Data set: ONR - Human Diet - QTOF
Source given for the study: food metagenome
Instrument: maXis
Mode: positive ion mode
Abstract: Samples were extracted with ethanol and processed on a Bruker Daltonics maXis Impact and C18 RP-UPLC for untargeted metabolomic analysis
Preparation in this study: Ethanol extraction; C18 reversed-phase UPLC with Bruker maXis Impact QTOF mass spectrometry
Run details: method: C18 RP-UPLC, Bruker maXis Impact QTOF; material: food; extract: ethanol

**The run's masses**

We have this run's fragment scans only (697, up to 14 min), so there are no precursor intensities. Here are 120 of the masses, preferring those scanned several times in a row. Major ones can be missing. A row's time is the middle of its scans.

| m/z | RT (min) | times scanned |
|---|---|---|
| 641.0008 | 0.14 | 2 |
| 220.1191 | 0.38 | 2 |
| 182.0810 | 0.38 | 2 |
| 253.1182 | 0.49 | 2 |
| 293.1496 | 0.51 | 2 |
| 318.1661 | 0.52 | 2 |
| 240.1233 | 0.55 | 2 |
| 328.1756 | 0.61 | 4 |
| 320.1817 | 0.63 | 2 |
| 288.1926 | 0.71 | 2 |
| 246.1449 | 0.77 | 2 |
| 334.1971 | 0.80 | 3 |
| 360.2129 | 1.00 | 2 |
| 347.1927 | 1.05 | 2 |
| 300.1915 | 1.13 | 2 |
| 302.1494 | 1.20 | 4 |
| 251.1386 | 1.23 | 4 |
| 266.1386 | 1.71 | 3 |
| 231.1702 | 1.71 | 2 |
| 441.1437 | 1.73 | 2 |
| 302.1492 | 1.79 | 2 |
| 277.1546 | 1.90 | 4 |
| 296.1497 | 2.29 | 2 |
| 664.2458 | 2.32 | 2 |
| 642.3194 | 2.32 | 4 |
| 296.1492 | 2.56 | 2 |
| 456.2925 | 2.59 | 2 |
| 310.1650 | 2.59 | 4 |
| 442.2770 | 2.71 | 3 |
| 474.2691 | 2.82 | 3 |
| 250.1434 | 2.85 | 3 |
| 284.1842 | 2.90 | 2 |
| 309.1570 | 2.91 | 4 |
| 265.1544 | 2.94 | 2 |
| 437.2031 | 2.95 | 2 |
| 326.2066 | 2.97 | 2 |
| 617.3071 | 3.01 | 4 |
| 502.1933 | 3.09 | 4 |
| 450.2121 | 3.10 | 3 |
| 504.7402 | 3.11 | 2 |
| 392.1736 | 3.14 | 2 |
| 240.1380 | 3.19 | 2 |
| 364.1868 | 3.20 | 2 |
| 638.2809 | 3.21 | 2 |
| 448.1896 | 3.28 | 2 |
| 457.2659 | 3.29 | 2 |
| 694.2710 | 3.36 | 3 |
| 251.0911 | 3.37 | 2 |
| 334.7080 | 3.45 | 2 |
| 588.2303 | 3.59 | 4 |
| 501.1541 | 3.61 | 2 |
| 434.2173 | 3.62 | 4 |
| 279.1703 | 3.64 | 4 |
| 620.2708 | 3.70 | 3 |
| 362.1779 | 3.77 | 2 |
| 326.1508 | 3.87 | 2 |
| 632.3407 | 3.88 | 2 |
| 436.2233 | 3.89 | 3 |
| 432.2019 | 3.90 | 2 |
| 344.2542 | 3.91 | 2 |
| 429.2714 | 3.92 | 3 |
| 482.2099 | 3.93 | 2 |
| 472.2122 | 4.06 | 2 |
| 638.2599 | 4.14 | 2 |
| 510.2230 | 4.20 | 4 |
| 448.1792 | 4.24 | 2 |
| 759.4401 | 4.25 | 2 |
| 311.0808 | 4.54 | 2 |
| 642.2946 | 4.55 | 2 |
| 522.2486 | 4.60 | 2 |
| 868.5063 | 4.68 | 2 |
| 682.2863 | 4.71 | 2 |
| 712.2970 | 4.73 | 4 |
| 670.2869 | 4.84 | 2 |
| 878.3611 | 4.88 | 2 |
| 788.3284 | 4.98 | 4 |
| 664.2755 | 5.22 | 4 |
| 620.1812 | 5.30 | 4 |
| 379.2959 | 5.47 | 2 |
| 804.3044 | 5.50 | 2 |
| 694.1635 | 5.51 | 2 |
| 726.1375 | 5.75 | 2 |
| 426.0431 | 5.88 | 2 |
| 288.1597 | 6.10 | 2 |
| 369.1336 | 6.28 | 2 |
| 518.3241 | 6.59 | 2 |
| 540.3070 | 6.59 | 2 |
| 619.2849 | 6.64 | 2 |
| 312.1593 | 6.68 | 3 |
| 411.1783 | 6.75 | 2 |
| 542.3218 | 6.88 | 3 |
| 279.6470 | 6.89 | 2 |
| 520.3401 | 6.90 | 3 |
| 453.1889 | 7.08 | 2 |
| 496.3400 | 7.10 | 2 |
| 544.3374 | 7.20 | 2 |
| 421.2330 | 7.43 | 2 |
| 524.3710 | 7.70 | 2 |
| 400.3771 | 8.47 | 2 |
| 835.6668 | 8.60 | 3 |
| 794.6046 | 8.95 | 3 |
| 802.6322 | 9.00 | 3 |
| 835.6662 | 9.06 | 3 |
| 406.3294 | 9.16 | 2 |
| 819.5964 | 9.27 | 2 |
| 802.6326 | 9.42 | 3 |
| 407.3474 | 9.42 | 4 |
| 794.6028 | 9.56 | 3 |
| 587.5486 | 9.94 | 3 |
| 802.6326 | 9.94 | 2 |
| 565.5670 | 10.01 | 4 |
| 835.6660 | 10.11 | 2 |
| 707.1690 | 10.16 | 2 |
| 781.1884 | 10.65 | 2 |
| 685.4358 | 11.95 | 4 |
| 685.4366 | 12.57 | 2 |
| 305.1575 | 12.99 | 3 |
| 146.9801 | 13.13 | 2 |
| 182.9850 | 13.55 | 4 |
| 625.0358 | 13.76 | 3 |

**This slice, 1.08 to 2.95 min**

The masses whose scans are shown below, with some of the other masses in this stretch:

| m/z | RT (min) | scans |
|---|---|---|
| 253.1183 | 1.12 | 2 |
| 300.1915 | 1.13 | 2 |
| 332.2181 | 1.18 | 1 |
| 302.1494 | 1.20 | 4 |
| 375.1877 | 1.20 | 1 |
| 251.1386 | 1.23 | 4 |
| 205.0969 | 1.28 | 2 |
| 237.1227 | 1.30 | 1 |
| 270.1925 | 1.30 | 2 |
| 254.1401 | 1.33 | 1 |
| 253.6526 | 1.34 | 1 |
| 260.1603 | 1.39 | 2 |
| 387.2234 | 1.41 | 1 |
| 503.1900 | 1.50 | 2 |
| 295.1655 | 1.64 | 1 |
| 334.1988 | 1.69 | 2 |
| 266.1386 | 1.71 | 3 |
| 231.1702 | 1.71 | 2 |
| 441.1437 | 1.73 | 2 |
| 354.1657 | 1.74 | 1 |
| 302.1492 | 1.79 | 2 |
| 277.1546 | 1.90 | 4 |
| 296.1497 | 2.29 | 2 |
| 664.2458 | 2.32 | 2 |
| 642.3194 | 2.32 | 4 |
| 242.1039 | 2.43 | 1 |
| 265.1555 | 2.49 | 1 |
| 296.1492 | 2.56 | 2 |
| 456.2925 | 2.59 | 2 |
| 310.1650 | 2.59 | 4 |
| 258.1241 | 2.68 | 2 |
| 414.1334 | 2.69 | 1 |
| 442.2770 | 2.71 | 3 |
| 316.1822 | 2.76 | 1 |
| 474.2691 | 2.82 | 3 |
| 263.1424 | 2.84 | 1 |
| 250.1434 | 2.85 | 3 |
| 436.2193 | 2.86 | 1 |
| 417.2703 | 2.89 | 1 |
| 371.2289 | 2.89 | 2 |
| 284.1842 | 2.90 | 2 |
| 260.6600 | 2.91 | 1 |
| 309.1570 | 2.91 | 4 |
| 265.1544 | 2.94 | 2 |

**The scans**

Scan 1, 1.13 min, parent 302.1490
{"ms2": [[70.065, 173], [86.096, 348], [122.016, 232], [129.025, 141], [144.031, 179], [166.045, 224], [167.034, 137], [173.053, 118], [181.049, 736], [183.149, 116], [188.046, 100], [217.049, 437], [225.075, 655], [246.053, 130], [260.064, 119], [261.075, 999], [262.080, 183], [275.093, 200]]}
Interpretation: Small ions: 86.096 C5H12N+, 70.065 C4H8N+. Commonly read as 86.096 (leucine or isoleucine immonium), 70.065 (proline immonium), though other structures fit. No formula scored well. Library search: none.

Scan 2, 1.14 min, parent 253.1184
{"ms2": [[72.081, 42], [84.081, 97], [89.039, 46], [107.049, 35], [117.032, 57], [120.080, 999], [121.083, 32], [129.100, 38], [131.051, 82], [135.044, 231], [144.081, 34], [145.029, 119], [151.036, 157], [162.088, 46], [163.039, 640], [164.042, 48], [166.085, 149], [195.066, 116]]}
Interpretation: [M+H]+ of C12H16N2O4; probably Ser-phe, NC(CO)C(=O)NC(Cc1ccccc1)C(=O)O or a near isomer. (p = 0.80).
Possible structures for C12H16N2O4 [M+H]+ (probability):
Ser-phe, NC(CO)C(=O)NC(Cc1ccccc1)C(=O)O, p=0.44
other, p=0.56

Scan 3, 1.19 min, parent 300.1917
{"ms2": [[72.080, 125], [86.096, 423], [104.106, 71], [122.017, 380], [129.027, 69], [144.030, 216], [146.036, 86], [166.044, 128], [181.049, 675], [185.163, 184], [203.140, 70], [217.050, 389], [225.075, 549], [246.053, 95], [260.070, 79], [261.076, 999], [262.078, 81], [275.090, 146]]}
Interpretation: Small ions: 86.096 C5H12N+, 72.080 C4H10N+. Commonly read as 86.096 (leucine or isoleucine immonium), though other structures fit. No formula scored well. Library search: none.

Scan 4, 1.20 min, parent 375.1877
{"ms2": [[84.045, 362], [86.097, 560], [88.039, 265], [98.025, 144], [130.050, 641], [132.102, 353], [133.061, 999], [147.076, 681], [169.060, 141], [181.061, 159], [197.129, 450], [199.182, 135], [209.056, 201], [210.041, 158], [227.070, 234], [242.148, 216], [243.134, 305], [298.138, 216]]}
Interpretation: Tentative composition C15H27N4O7+. (p = 0.76).
Possible structures for C15H26N4O7 [M+H]+ (probability):
Asp-Gln-Ile, CCC(C)C(NC(=O)C(CCC(N)=O)NC(=O)C(N)CC(=O)O)C(=O)O, p=0.09
Ile-Asp-Gln, CCC(C)C(N)C(=O)NC(CC(=O)O)C(=O)NC(CCC(N)=O)C(=O)O, p=0.08
Asp-Gln-Leu, CC(C)CC(NC(=O)C(CCC(N)=O)NC(=O)C(N)CC(=O)O)C(=O)O, p=0.08
Leu-Asp-Gln, CC(C)CC(N)C(=O)NC(CC(=O)O)C(=O)NC(CCC(N)=O)C(=O)O, p=0.07
Asp-Ile-Gln, CCC(C)C(NC(=O)C(N)CC(=O)O)C(=O)NC(CCC(N)=O)C(=O)O, p=0.04
other, p=0.64

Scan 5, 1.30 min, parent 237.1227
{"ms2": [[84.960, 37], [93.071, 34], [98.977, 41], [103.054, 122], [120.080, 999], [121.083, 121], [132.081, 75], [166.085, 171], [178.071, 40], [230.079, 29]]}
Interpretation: Small ions: 132.081 C9H10N+, 120.080 C8H10N+, 103.054 C8H7+. Commonly read as 120.080 (phenylalanine immonium), though other structures fit. Ranked ion formulas (unconfirmed): C12H17N2O3+, score 0.17. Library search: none.

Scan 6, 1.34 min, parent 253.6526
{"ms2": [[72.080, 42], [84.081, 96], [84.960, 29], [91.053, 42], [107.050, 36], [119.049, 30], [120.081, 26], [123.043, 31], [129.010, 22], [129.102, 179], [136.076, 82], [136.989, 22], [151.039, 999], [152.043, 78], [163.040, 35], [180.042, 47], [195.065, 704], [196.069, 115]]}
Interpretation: No formula scored well. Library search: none.

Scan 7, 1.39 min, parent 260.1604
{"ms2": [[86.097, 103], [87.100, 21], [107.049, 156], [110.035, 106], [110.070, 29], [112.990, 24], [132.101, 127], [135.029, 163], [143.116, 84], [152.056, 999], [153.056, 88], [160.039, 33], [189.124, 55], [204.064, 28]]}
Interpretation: Tentative composition C11H22N3O4+. This spectrum alone may not be enough to confirm it. Some main peaks are unassigned, so the spectrum may be mixed.

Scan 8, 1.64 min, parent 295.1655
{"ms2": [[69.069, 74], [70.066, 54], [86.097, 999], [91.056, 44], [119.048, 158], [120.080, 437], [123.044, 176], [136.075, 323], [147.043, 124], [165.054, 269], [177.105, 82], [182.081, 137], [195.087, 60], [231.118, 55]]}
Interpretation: [M+H]+ of C15H22N2O4; a weak lead is H-Leu-Tyr-OH, CC(C)CC(N)C(=O)NC(Cc1ccc(O)cc1)C(=O)O or something close to it. (p = 0.56) Class: Carboxylic acids and derivatives.

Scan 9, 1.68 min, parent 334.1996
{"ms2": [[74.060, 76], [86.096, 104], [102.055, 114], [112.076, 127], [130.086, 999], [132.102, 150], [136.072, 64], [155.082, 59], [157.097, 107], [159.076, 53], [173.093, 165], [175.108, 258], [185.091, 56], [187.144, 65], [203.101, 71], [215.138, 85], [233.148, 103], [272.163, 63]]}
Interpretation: Small ions: 157.097 C7H13N2O2+, 130.086 C6H12NO2+, 112.076 C6H10NO+, 102.055 C4H8NO2+, 86.096 C5H12N+. No formula scored well. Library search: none.

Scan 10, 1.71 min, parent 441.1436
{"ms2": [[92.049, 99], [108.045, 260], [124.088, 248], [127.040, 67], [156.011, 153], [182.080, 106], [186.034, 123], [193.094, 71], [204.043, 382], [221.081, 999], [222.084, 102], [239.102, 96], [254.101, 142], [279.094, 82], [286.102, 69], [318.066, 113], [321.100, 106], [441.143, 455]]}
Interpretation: Small ions: 127.040 C6H7O3+, 108.045 C6H6NO+, 92.049 C6H6N+. Ranked ion formulas (unconfirmed): C18H25N4O7S+, score 0.23. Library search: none.

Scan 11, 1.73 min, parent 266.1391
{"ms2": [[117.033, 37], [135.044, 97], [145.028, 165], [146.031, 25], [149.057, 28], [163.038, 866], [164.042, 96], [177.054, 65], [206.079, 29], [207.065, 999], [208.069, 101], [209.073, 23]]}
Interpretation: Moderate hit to Caffeoylcholine, C[N+](C)(C)CCOC(=O)C=Cc1ccc(O)c(O)c1; C14H20NO4 as [M]+. The formula is firmer than the structure.

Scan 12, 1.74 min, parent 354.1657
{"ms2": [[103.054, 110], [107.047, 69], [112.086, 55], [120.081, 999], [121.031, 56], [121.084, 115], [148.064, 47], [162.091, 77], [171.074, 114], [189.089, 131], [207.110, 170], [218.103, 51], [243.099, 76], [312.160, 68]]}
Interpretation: Likely formula C16H23N3O6 ([M+H]+, ion C16H24N3O6+). (p = 0.98). Class: Polypeptides.
Possible structures for C16H23N3O6 [M+H]+ (probability):
Ser-Phe-Thr, CC(O)C(NC(=O)C(Cc1ccccc1)NC(=O)C(N)CO)C(=O)O, p=0.07
Phe-Ser-Thr, CC(O)C(NC(=O)C(CO)NC(=O)C(N)Cc1ccccc1)C(=O)O, p=0.06
other, p=0.87

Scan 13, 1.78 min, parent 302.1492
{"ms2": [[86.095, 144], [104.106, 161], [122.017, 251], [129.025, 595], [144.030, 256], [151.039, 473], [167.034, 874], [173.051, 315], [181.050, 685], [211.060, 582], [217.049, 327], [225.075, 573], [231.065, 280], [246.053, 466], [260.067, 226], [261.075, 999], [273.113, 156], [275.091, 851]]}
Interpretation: No formula scored well. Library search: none.

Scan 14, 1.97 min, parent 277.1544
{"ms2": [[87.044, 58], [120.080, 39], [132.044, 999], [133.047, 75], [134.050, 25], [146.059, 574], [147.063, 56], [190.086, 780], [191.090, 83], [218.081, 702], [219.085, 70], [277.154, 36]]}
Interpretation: Tentative composition C15H21N2O3+. (p = 0.81).
Possible structures for C15H21N2O3 [M]+ (probability):
C[N+](C)(C)CCOC(=O)CC1C(=O)Nc2ccccc21 (in silico), p=0.13
other, p=0.87

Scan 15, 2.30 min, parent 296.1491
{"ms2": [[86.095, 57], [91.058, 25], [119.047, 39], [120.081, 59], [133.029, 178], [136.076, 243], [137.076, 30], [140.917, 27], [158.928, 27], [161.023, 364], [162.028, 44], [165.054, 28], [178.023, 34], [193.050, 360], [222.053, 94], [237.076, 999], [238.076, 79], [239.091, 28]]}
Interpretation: Mass differences fit C3H9N to 237.076. [M]+ of C15H22NO5; best candidate, uncertain: COc1cc(C=CC(=O)OCC[N+](C)(C)C)cc(O)c1O. (p = 0.66). Class: Cinnamic acids and derivatives.
Possible structures for C15H22NO5 [M]+ (probability):
COc1cc(C=CC(=O)OCC[N+](C)(C)C)cc(O)c1O, p=0.66
other, p=0.34

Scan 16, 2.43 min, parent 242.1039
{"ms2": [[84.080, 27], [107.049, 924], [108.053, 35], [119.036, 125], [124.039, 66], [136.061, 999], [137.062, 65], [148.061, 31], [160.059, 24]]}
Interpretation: Likely formula C12H11N5O ([M+H]+, ion C12H12N5O+). (p = 0.97) Class: Imidazopyrimidines.

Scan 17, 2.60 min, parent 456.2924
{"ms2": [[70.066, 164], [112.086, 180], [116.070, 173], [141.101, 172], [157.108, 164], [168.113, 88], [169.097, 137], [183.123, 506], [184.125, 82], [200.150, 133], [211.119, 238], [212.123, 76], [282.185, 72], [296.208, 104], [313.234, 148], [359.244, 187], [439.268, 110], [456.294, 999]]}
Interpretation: Likely formula C20H37N7O5 ([M+H]+, ion C20H38N7O5+). (p = 0.98). Class: Polypeptides.
Possible structures for C20H37N7O5 [M+H]+ (probability):
CCC(C)C(NC(=O)C(C)NC(=O)C(N)CCCNC(=N)N)C(=O)N1CCCC1C(=O)O (in silico), p=0.07
CC(C)CC(NC(=O)C(C)NC(=O)C(N)CCCNC(=N)N)C(=O)N1CCCC1C(=O)O (in silico), p=0.06
other, p=0.87

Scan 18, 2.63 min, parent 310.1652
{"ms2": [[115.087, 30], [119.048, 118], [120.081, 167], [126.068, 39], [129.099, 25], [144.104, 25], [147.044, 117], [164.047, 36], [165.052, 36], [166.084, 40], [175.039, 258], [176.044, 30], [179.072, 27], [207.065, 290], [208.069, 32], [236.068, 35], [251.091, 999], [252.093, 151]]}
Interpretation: Level 3: C16H24NO5 | [M]+ | Sinapine or isomer | COc1cc(C=CC(=O)OCC[N+](C)(C)C)cc(OC)c1O

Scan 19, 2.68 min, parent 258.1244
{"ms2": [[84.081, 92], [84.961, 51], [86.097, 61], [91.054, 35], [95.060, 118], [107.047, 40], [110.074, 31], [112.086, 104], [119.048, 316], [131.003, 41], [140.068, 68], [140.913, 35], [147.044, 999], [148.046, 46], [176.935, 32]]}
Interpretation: Likely formula C14H15N3O2 ([M+H]+, ion C14H16N3O2+). (p = 0.97) Class: Cinnamic acids and derivatives.

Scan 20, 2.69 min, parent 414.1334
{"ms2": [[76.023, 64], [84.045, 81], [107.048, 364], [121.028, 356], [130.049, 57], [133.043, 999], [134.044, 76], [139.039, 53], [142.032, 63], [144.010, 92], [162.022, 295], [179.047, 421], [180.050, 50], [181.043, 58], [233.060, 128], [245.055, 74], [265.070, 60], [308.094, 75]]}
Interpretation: Likely formula C17H23N3O7S ([M+H]+, ion C17H24N3O7S+). (p = 0.81). Class: Carboxylic acids and derivatives.
Possible structures for C17H23N3O7S [M+H]+ (probability):
S-(4-Hydroxybenzyl)glutathione, NC(CCC(=O)NC(CSCc1ccc(O)cc1)C(=O)NCC(=O)O)C(=O)O, p=0.14
O=C(O)CNC(=O)C(CS)NC(=O)CCC(NCc1ccccc1O)C(=O)O, p=0.07
C=CC=CC=CC(=O)NC(CCC(=O)NC(CS)C(=O)NCC(=O)O)C(=O)O, p=0.04
other, p=0.75

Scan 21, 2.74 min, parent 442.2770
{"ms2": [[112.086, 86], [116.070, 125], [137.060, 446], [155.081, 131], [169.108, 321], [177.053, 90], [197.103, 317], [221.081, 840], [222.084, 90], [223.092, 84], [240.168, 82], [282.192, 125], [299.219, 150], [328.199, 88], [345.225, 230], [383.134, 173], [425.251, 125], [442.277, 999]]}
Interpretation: Likely formula C19H35N7O5 ([M+H]+, ion C19H36N7O5+). (p = 0.98).
Possible structures for C19H35N7O5 [M+H]+ (probability):
CCC(C)C(NC(=O)CNC(=O)C(N)CCCNC(=N)N)C(=O)N1CCCC1C(=O)O (in silico), p=0.07
CC(C)CC(NC(=O)CNC(=O)C(N)CCCNC(=N)N)C(=O)N1CCCC1C(=O)O (in silico), p=0.03
other, p=0.90

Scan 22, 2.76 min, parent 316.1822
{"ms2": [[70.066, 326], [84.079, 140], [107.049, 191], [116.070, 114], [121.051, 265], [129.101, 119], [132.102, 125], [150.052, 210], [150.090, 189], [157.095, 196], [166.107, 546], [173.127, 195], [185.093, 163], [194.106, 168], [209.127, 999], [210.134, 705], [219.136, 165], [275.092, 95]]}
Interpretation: Small ions: 116.070 C5H10NO2+, 70.066 C4H8N+. Commonly read as 70.066 (proline immonium), though other structures fit. No formula scored well. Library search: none.

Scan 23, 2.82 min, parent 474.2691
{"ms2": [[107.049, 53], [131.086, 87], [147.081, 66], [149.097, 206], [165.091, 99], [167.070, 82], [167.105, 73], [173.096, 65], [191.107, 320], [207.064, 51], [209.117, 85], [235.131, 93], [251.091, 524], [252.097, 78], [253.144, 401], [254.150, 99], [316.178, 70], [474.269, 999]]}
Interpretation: Small ions: 131.086 C10H11+, 107.049 C7H7O+. No formula scored well. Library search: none.

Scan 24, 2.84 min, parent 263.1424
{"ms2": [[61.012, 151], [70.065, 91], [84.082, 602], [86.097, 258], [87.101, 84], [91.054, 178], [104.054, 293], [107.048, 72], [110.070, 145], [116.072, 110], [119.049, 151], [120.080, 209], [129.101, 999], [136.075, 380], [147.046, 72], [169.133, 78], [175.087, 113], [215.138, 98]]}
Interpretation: [M+H]+ of C11H22N2O3S; a weak lead is Leu-met, CSCCC(NC(=O)C(N)CC(C)C)C(=O)O or something close to it. This spectrum alone may not be enough to confirm it. (p = 0.51).
Possible structures for C11H22N2O3S [M+H]+ (probability):
Leu-met, CSCCC(NC(=O)C(N)CC(C)C)C(=O)O, p=0.31
H-Ile-Met-OH, CCC(C)C(N)C(=O)NC(CCSC)C(=O)O, p=0.06
other, p=0.63

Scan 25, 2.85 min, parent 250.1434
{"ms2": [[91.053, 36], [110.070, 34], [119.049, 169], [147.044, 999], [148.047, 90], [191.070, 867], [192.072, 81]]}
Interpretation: Mass differences fit C3H9N to 191.070. [M]+ of C14H20NO3; best candidate, uncertain: 4-Coumaroylcholine, C[N+](C)(C)CCOC(=O)C=Cc1ccc(O)cc1. (p = 0.61). Class: Cinnamic acids and derivatives.
Possible structures for C14H20NO3 [M]+ (probability):
4-Coumaroylcholine, C[N+](C)(C)CCOC(=O)C=Cc1ccc(O)cc1, p=0.61
other, p=0.39

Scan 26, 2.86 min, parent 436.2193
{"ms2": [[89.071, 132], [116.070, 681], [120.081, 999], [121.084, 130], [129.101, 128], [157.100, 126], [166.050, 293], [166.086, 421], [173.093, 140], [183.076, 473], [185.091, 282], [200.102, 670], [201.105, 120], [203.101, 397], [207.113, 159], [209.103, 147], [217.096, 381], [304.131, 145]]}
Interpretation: Tentative composition C20H30N5O6+. (p = 0.82).
Possible structures for C20H29N5O6 [M+H]+ (probability):
CC(N)C(=O)NC(CCC(N)=O)C(=O)NC(C)C(=O)NC(Cc1ccccc1)C(=O)O (in silico), p=0.09
CC(NC(=O)C(N)CCC(N)=O)C(=O)NC(C)C(=O)NC(Cc1ccccc1)C(=O)O (in silico), p=0.04
other, p=0.87

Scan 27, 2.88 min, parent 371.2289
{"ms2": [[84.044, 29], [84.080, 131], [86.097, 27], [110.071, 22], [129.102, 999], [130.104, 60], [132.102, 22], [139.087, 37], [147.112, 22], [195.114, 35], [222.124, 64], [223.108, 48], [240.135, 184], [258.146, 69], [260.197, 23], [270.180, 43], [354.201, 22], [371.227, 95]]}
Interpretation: Ion formula C17H31N4O5+; adduct and structure open. (p = 1.00).
Possible structures (probability):
Glu-Lys-Leu, CC(C)CC(NC(=O)C(CCCCN)NC(=O)C(N)CCC(=O)O)C(=O)O as [M+H-H2O]+, p=0.06
CC(C)CC(NC(=O)C(CCCCN)NC(=O)C1CCC(=O)N1)C(=O)O as [M+H]+ (in silico), p=0.04
Glu-Lys-Ile, CCC(C)C(NC(=O)C(CCCCN)NC(=O)C(N)CCC(=O)O)C(=O)O as [M+H-H2O]+, p=0.04
other, p=0.86

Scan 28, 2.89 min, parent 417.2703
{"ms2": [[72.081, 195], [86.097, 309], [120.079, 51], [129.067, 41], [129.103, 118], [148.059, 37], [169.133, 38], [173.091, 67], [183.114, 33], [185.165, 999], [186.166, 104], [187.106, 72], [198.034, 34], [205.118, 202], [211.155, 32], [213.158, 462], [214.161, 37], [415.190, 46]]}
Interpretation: Likely formula C19H36N4O6 ([M+H]+, ion C19H37N4O6+). (p = 0.96)

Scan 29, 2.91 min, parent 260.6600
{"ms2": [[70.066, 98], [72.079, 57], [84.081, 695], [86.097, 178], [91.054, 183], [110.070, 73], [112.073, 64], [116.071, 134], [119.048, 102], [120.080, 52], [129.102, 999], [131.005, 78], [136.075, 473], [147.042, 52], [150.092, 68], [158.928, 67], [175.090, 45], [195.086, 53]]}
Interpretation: No formula scored well. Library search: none.

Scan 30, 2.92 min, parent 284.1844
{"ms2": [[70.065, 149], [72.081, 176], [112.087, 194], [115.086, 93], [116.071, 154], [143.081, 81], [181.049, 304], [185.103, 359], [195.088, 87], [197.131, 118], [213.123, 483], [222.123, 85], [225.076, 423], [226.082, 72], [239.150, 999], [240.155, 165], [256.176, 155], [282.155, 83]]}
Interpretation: Small ions: 116.071 C5H10NO2+, 112.087 C5H10N3+, 72.081 C4H10N+, 70.065 C4H8N+. No formula scored well. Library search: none.

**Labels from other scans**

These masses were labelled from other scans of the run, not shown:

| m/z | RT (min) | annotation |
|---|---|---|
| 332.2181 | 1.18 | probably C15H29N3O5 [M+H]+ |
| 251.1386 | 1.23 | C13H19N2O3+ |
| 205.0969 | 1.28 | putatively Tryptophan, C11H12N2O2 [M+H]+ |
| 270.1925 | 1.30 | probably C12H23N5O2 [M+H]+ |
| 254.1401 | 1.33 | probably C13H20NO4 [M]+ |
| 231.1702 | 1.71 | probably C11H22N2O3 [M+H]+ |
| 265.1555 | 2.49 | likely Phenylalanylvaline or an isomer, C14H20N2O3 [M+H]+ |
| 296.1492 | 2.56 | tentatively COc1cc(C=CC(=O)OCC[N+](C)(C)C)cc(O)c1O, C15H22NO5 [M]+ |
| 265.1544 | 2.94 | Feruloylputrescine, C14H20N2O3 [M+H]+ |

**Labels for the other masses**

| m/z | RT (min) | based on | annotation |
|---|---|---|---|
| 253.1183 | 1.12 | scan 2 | likely Ser-phe or an isomer, C12H16N2O4 [M+H]+ |
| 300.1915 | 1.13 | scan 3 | unassigned |
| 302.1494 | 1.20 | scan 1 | unassigned |
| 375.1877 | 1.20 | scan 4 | tentatively C15H27N4O7+ |
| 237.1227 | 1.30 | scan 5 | unassigned |
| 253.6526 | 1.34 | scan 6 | unassigned |
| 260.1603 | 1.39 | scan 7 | tentatively C11H22N3O4+ (the spectrum may be mixed) |
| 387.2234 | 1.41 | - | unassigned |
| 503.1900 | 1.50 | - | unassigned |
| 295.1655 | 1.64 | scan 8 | tentatively H-Leu-Tyr-OH or an isomer, C15H22N2O4 [M+H]+ |
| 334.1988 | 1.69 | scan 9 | unassigned |
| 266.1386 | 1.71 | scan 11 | tentatively Caffeoylcholine or an isomer, C14H20NO4 [M]+ |
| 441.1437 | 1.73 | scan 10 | unassigned |
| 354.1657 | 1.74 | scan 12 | probably C16H23N3O6 [M+H]+ |
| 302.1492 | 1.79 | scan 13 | unassigned |
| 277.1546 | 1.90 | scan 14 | tentatively C15H21N2O3+ |
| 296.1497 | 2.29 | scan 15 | tentatively COc1cc(C=CC(=O)OCC[N+](C)(C)C)cc(O)c1O, C15H22NO5 [M]+ |
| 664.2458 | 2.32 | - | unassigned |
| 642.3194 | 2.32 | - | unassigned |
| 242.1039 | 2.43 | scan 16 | probably C12H11N5O [M+H]+ |
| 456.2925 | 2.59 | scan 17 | probably C20H37N7O5 [M+H]+ |
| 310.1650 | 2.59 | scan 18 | tentatively Sinapine or an isomer, C16H24NO5 [M]+ |
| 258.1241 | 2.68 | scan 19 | probably C14H15N3O2 [M+H]+ |
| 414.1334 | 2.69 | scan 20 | probably C17H23N3O7S [M+H]+ |
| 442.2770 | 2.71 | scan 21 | probably C19H35N7O5 [M+H]+ |
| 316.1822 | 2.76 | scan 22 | unassigned |
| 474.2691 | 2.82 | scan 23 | unassigned |
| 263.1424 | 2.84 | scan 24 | tentatively Leu-met or an isomer, C11H22N2O3S [M+H]+ |
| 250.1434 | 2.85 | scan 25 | tentatively 4-Coumaroylcholine, C14H20NO3 [M]+ |
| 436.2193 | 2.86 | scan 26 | tentatively C20H30N5O6+ |
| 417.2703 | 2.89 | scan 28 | probably C19H36N4O6 [M+H]+ |
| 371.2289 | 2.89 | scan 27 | C17H31N4O5+ |
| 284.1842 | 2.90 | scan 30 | unassigned |
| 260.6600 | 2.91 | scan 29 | unassigned |
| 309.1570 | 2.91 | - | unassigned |